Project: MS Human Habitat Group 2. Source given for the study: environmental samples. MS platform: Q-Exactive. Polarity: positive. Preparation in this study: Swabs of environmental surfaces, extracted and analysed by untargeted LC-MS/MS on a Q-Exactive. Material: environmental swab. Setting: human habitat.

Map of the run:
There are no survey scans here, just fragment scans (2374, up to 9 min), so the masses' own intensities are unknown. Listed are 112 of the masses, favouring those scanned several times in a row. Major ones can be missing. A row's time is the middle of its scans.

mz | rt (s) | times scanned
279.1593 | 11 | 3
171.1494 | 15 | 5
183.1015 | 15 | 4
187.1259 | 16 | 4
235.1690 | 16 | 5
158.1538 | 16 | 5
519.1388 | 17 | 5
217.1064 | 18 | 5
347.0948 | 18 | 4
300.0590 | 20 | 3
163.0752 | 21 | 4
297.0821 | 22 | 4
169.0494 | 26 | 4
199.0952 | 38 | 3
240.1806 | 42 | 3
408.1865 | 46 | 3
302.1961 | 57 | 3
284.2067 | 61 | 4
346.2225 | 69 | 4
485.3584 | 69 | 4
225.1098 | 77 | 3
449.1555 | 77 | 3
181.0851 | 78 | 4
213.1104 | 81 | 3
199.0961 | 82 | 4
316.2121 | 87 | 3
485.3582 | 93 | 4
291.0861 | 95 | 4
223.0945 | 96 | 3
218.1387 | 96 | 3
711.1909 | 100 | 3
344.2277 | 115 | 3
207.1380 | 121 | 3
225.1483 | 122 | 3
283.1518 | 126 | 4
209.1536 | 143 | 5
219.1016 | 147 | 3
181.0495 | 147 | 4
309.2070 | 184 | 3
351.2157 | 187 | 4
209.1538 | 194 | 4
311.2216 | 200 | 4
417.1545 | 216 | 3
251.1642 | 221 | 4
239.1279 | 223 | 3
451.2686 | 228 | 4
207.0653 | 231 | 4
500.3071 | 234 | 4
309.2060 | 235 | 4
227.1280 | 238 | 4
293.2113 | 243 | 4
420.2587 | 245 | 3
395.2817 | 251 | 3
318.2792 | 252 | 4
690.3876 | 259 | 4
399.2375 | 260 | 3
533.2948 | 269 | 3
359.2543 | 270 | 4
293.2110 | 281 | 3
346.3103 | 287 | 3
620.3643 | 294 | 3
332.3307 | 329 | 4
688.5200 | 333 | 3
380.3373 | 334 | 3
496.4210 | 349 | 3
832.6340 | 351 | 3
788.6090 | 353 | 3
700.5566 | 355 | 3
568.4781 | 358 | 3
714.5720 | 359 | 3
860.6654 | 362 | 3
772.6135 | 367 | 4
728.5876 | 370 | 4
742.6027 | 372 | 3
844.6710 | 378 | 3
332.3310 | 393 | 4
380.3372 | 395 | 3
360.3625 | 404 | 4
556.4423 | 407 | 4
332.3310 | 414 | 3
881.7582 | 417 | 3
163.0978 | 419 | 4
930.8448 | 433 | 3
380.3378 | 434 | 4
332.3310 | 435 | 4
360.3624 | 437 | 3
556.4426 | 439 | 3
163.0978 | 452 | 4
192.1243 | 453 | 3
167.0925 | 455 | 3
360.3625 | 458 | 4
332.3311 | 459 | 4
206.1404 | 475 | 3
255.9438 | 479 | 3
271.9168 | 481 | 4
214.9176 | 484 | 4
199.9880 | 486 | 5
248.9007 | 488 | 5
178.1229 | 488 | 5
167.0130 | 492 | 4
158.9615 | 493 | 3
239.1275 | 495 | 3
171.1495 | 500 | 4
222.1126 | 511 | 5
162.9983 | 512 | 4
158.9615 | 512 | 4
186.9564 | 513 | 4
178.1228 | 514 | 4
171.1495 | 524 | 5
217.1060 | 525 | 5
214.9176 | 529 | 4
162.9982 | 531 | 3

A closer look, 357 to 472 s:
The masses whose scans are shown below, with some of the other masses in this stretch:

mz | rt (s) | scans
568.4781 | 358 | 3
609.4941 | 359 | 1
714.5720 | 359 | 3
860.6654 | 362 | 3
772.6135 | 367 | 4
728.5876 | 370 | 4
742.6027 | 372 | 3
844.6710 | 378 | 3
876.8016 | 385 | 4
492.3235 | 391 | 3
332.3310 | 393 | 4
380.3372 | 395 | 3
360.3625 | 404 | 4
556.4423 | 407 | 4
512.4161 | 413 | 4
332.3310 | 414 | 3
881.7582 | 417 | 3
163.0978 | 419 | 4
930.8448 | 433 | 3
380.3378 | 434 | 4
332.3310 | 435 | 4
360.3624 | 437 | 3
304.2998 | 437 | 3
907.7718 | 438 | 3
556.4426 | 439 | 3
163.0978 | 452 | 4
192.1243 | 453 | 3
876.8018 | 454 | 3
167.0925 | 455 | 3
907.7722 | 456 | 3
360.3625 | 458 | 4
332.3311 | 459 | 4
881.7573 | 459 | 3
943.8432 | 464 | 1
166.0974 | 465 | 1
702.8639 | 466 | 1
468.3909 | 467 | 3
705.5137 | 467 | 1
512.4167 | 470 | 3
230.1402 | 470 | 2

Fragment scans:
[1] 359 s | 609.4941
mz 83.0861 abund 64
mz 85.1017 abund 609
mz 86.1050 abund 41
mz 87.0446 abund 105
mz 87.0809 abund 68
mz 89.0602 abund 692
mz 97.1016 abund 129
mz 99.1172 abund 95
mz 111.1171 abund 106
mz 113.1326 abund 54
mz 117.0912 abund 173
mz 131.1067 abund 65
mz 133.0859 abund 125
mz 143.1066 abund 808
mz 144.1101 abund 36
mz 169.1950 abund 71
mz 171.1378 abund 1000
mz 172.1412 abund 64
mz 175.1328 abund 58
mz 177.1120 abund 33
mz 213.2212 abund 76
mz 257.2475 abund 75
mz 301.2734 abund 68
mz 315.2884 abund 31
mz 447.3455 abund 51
Tentative composition C33H69O9+. Another ion of the same compound would help confirm this.
Annotated peaks:
- 301.2734 C18H37O3+
- 257.2475 C16H33O2+
- 213.2212 C14H29O+
- 175.1328 C9H19O3+
- 171.1378 C10H19O2+
- 169.1950 C12H25+
- 143.1066 C8H15O2+
- 131.1067 C7H15O2+
- 117.0912 C6H13O2+
- 113.1326 C8H17+
- 111.1171 C8H15+
- 99.1172 C7H15+
- 97.1016 C7H13+
- 87.0809 C5H11O+
- 87.0446 C4H7O2+
- 85.1017 C6H13+
- 83.0861 C6H11+

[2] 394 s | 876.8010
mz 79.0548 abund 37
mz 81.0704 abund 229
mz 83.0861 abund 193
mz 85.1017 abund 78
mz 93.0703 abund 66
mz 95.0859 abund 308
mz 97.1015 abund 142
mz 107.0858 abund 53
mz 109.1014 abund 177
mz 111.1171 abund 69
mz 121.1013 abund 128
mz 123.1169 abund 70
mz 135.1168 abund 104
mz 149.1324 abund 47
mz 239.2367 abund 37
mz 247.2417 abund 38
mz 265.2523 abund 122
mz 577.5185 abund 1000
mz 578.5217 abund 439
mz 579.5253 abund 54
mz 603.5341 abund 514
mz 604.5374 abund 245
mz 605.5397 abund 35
Level 3: TG 52:2 | C55H102O6 | [M+NH4]+. Sum composition; the individual chains are not resolved.
Annotated peaks:
- 603.5341 C39H71O4+
- 577.5185 C37H69O4+
- 265.2523 C18H33O+
- 149.1324 C11H17+
- 135.1168 C10H15+
- 123.1169 C9H15+
- 121.1013 C9H13+
- 111.1171 C8H15+
- 109.1014 C8H13+
- 107.0858 C8H11+
- 97.1015 C7H13+
- 95.0859 C7H11+
- 93.0703 C7H9+
- 85.1017 C6H13+
- 83.0861 C6H11+
- 81.0704 C6H9+

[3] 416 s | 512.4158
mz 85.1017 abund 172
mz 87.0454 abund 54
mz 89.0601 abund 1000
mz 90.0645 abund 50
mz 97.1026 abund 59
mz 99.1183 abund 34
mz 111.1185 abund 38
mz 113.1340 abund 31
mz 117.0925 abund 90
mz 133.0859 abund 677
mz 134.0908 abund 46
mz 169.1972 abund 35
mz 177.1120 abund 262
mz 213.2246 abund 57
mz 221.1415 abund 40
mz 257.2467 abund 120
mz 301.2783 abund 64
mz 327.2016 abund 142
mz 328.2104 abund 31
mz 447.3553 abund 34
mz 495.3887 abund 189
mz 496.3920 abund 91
C26H58NO8+; most likely C26H54O8 as [M+NH4]+. No structure assigned. Likely class: Organooxygen compounds.
Annotated peaks:
- 495.3887 C26H55O8+
- 327.2016 C14H31O8+
- 177.1120 C8H17O4+
- 89.0601 C4H9O2+
- 85.1017 C6H13+

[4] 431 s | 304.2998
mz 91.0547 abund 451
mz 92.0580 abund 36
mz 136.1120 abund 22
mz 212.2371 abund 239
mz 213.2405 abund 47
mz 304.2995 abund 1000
Ion formula C21H38N+; adduct and structure open. Likely class: Benzene and substituted derivatives.
Annotated peaks:
- 304.2995 precursor
- 212.2371 C14H30N+
- 136.1120 C9H14N+
- 91.0547 C7H7+

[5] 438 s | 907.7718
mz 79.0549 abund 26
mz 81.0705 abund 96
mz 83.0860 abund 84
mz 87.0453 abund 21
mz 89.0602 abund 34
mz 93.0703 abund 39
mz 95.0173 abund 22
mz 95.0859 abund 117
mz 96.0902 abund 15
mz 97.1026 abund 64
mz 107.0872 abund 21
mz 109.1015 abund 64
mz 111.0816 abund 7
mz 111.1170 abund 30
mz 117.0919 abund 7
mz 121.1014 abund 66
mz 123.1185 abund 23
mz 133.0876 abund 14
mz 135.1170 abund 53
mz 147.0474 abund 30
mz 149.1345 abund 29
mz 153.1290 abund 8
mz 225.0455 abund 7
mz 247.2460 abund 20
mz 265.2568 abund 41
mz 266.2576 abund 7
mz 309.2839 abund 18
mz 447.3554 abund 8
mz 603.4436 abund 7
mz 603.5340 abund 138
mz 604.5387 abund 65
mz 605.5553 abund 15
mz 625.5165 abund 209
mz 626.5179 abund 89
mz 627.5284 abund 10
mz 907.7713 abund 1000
Level 3: C57H104O6 | [M+Na]+ | TG 54:3 or isomer. Class: triacylglycerol.
Annotated peaks:
- 907.7713 precursor
- 625.5165 C39H70NaO4+
- 135.1170 C10H15+
- 121.1014 C9H13+
- 111.1170 C8H15+
- 109.1015 C8H13+
- 95.0859 C7H11+
- 93.0703 C7H9+
- 83.0860 C6H11+
- 81.0705 C6H9+

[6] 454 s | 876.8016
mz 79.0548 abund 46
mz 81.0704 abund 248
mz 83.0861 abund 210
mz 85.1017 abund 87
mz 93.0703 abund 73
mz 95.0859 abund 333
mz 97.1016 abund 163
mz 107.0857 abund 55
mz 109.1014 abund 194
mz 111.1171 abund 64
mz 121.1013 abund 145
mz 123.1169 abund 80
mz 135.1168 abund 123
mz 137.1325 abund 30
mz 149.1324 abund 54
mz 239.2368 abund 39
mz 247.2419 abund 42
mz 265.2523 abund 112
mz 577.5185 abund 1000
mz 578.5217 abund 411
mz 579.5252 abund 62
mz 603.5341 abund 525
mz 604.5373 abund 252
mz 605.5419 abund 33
triacylglycerol; TG 52:2; C55H102O6; [M+NH4]+.
Annotated peaks:
- 603.5341 C39H71O4+
- 577.5185 C37H69O4+
- 265.2523 C18H33O+
- 247.2419 C18H31+
- 149.1324 C11H17+
- 135.1168 C10H15+
- 123.1169 C9H15+
- 121.1013 C9H13+
- 111.1171 C8H15+
- 109.1014 C8H13+
- 107.0857 C8H11+
- 97.1016 C7H13+
- 95.0859 C7H11+
- 93.0703 C7H9+
- 85.1017 C6H13+
- 83.0861 C6H11+
- 81.0704 C6H9+
- 79.0548 C6H7+

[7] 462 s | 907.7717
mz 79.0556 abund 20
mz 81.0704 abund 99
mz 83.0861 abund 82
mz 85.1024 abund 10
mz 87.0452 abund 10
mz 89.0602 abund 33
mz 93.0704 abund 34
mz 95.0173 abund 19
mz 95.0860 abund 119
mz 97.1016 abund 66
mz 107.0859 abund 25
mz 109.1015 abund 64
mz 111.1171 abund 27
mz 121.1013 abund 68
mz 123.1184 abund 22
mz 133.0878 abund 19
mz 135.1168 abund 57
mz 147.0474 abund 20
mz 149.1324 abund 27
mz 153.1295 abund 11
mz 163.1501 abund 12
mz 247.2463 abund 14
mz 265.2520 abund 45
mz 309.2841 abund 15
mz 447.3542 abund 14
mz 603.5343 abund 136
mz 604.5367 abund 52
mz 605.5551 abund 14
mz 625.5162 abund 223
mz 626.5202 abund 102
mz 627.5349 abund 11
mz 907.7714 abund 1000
[M+Na]+ of C57H104O6. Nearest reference: TG 54:3; the fit is partial. Only the total of carbons and double bonds is known. (triacylglycerol).
Annotated peaks:
- 907.7714 precursor
- 625.5162 C39H70NaO4+
- 265.2520 C18H33O+
- 149.1324 C11H17+
- 135.1168 C10H15+
- 121.1013 C9H13+
- 111.1171 C8H15+
- 109.1015 C8H13+
- 107.0859 C8H11+
- 97.1016 C7H13+
- 95.0860 C7H11+
- 93.0704 C7H9+
- 83.0861 C6H11+
- 81.0704 C6H9+

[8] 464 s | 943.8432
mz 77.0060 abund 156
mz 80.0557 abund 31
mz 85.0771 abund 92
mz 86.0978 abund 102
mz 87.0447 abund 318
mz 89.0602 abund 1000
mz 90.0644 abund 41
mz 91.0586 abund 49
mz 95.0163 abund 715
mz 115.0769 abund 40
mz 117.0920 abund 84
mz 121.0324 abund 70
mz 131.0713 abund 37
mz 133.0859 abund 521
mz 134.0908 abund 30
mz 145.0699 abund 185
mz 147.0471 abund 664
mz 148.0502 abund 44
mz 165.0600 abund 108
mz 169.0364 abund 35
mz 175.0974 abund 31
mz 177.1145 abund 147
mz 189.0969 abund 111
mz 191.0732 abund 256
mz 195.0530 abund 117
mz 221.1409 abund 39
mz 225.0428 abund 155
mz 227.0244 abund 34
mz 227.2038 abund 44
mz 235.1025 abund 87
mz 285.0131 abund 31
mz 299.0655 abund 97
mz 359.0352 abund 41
Ion formula C59H111N2O6+; adduct and structure open. Another ion of the same compound would help confirm this.
Annotated peaks:
- 195.0530 C9H9NO4+•
- 191.0732 C14H9N+•
- 117.0920 C6H13O2+
- 87.0447 C4H7O2+
- 85.0771 C4H9N2+

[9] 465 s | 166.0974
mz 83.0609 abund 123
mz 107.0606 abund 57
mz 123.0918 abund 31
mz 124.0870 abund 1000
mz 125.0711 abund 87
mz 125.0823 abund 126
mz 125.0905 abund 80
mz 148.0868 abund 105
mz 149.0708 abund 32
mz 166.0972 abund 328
Ion formula C8H12N3O+; adduct and structure open.
Annotated peaks:
- 166.0972 precursor
- 148.0868 C8H10N3+
- 125.0711 C6H9N2O+
- 124.0870 C6H10N3+
- 107.0606 C6H7N2+
- 83.0609 C4H7N2+

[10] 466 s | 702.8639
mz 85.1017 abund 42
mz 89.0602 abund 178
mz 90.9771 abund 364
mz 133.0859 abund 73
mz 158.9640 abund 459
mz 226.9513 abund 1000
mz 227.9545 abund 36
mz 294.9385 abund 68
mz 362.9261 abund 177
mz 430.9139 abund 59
Small ions: 89.0602 C4H9O2+.

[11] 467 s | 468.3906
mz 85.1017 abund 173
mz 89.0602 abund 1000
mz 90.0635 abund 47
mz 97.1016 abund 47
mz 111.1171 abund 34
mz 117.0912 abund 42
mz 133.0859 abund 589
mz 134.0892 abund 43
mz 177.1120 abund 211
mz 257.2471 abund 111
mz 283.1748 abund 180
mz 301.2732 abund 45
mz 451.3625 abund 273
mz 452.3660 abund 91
C24H54NO7+; most likely C24H50O7 as [M+NH4]+. No structure assigned. Likely class: Organooxygen compounds.
Structure candidates for C24H50O7 [M+NH4]+, most likely first:
- Hexaethylene glycol monododecyl ether, CCCCCCCCCCCCOCCOCCOCCOCCOCCOCCO (0.20)
- CCCCCCCCCCC(C)OCCOCCOCCOCCOCCOCCO (in silico) (0.05)
- not listed (0.75)
Annotated peaks:
- 451.3625 C24H51O7+
- 283.1748 C12H27O7+
- 257.2471 C16H33O2+
- 117.0912 C6H13O2+
- 97.1016 C7H13+
- 85.1017 C6H13+

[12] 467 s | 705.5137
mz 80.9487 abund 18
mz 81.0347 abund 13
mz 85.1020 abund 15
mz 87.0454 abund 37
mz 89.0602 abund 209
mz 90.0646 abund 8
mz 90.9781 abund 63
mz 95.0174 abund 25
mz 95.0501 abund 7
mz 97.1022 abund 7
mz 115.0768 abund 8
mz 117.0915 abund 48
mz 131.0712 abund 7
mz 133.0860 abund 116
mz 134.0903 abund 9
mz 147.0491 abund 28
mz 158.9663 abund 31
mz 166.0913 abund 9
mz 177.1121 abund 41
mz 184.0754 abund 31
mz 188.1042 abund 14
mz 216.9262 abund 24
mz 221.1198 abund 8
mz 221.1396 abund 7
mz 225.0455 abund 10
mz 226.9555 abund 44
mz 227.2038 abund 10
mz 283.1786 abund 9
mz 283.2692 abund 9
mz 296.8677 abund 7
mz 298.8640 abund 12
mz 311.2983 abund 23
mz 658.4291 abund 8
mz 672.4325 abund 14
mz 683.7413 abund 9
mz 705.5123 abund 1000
Small ions: 117.0915 C6H13O2+, 89.0602 C4H9O2+.

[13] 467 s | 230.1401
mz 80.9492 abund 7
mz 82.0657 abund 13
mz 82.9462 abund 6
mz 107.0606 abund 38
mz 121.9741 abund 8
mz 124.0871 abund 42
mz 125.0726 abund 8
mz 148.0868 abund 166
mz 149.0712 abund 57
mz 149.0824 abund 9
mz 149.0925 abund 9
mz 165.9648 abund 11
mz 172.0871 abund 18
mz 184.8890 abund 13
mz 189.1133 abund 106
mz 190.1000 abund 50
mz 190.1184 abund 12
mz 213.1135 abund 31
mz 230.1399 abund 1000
Ion formula C12H16N5+; adduct and structure open.
Annotated peaks:
- 230.1399 precursor
- 213.1135 C12H13N4+
- 189.1133 C10H13N4+
- 172.0871 C10H10N3+
- 149.0824 C7H9N4+
- 148.0868 C8H10N3+
- 124.0871 C6H10N3+
- 107.0606 C6H7N2+
- 82.0657 C5H8N+

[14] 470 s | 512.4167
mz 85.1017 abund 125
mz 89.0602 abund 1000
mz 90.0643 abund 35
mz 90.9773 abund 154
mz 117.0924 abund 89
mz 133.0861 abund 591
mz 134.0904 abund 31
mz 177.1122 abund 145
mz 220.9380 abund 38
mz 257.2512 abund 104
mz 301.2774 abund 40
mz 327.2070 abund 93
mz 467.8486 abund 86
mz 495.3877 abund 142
C26H58NO8+; most likely C26H54O8 as [M+NH4]+. No structure assigned. Likely class: Organooxygen compounds. This scan alone may not settle the call.
Structure candidates for C26H54O8 [M+NH4]+, most likely first:
- Dodecylheptaglycol, CCCCCCCCCCCCOCCOCCOCCOCCOCCOCCOCCO (0.27)
- CCCCCCCCCCC(C)OCCOCCOCCOCCOCCOCCOCCO (in silico) (0.04)
- not listed (0.69)
Annotated peaks:
- 177.1122 C8H17O4+
- 89.0602 C4H9O2+
- 85.1017 C6H13+

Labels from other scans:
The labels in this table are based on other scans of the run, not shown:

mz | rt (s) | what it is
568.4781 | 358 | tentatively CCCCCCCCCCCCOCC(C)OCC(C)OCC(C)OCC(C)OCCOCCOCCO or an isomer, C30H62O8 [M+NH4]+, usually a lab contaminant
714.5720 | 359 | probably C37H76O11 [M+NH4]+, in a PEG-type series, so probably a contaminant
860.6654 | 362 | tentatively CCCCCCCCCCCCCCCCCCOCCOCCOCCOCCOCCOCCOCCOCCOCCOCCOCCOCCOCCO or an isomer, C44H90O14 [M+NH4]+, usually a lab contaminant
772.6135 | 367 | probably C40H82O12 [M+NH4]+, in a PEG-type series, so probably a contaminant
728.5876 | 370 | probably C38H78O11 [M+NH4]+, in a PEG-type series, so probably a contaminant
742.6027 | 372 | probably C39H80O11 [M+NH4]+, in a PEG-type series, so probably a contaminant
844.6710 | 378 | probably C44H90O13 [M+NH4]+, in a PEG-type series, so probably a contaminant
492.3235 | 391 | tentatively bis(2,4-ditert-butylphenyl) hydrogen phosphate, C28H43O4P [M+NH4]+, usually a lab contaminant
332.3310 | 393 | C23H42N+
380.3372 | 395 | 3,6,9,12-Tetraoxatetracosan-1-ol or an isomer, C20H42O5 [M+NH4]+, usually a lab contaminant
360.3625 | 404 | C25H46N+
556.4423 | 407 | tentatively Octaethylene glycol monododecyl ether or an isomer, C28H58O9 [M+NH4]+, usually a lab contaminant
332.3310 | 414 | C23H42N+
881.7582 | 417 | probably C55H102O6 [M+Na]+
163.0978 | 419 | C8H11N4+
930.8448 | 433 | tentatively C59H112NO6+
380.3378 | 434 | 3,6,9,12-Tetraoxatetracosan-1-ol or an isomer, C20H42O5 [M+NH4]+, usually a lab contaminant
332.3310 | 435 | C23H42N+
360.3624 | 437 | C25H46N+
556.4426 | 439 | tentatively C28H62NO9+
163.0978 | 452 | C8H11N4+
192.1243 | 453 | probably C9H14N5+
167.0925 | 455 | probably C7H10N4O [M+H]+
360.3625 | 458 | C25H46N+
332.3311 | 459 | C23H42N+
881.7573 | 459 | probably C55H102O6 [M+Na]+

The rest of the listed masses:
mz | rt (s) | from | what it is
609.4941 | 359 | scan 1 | tentatively C33H69O9+
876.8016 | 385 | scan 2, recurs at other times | TG 52:2, C55H102O6 [M+NH4]+ (perhaps background, or a peak's tail)
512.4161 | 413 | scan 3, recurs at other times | probably C26H54O8 [M+NH4]+ (perhaps background, or a peak's tail)
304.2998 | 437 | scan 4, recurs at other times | C21H38N+ (perhaps background, or a peak's tail)
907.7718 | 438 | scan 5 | tentatively TG 54:3 or an isomer, C57H104O6 [M+Na]+
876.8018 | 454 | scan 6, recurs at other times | TG 52:2, C55H102O6 [M+NH4]+ (perhaps background, or a peak's tail)
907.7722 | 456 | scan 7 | tentatively TG 54:3 or an isomer, C57H104O6 [M+Na]+
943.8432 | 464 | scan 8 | probably C59H111N2O6+
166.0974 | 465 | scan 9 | C8H12N3O+
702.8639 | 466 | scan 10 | no label
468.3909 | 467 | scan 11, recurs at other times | probably C24H50O7 [M+NH4]+ (perhaps background, or a peak's tail)
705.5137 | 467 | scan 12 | no label
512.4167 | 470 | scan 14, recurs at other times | probably C26H54O8 [M+NH4]+ (perhaps background, or a peak's tail)
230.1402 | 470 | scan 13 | C12H16N5+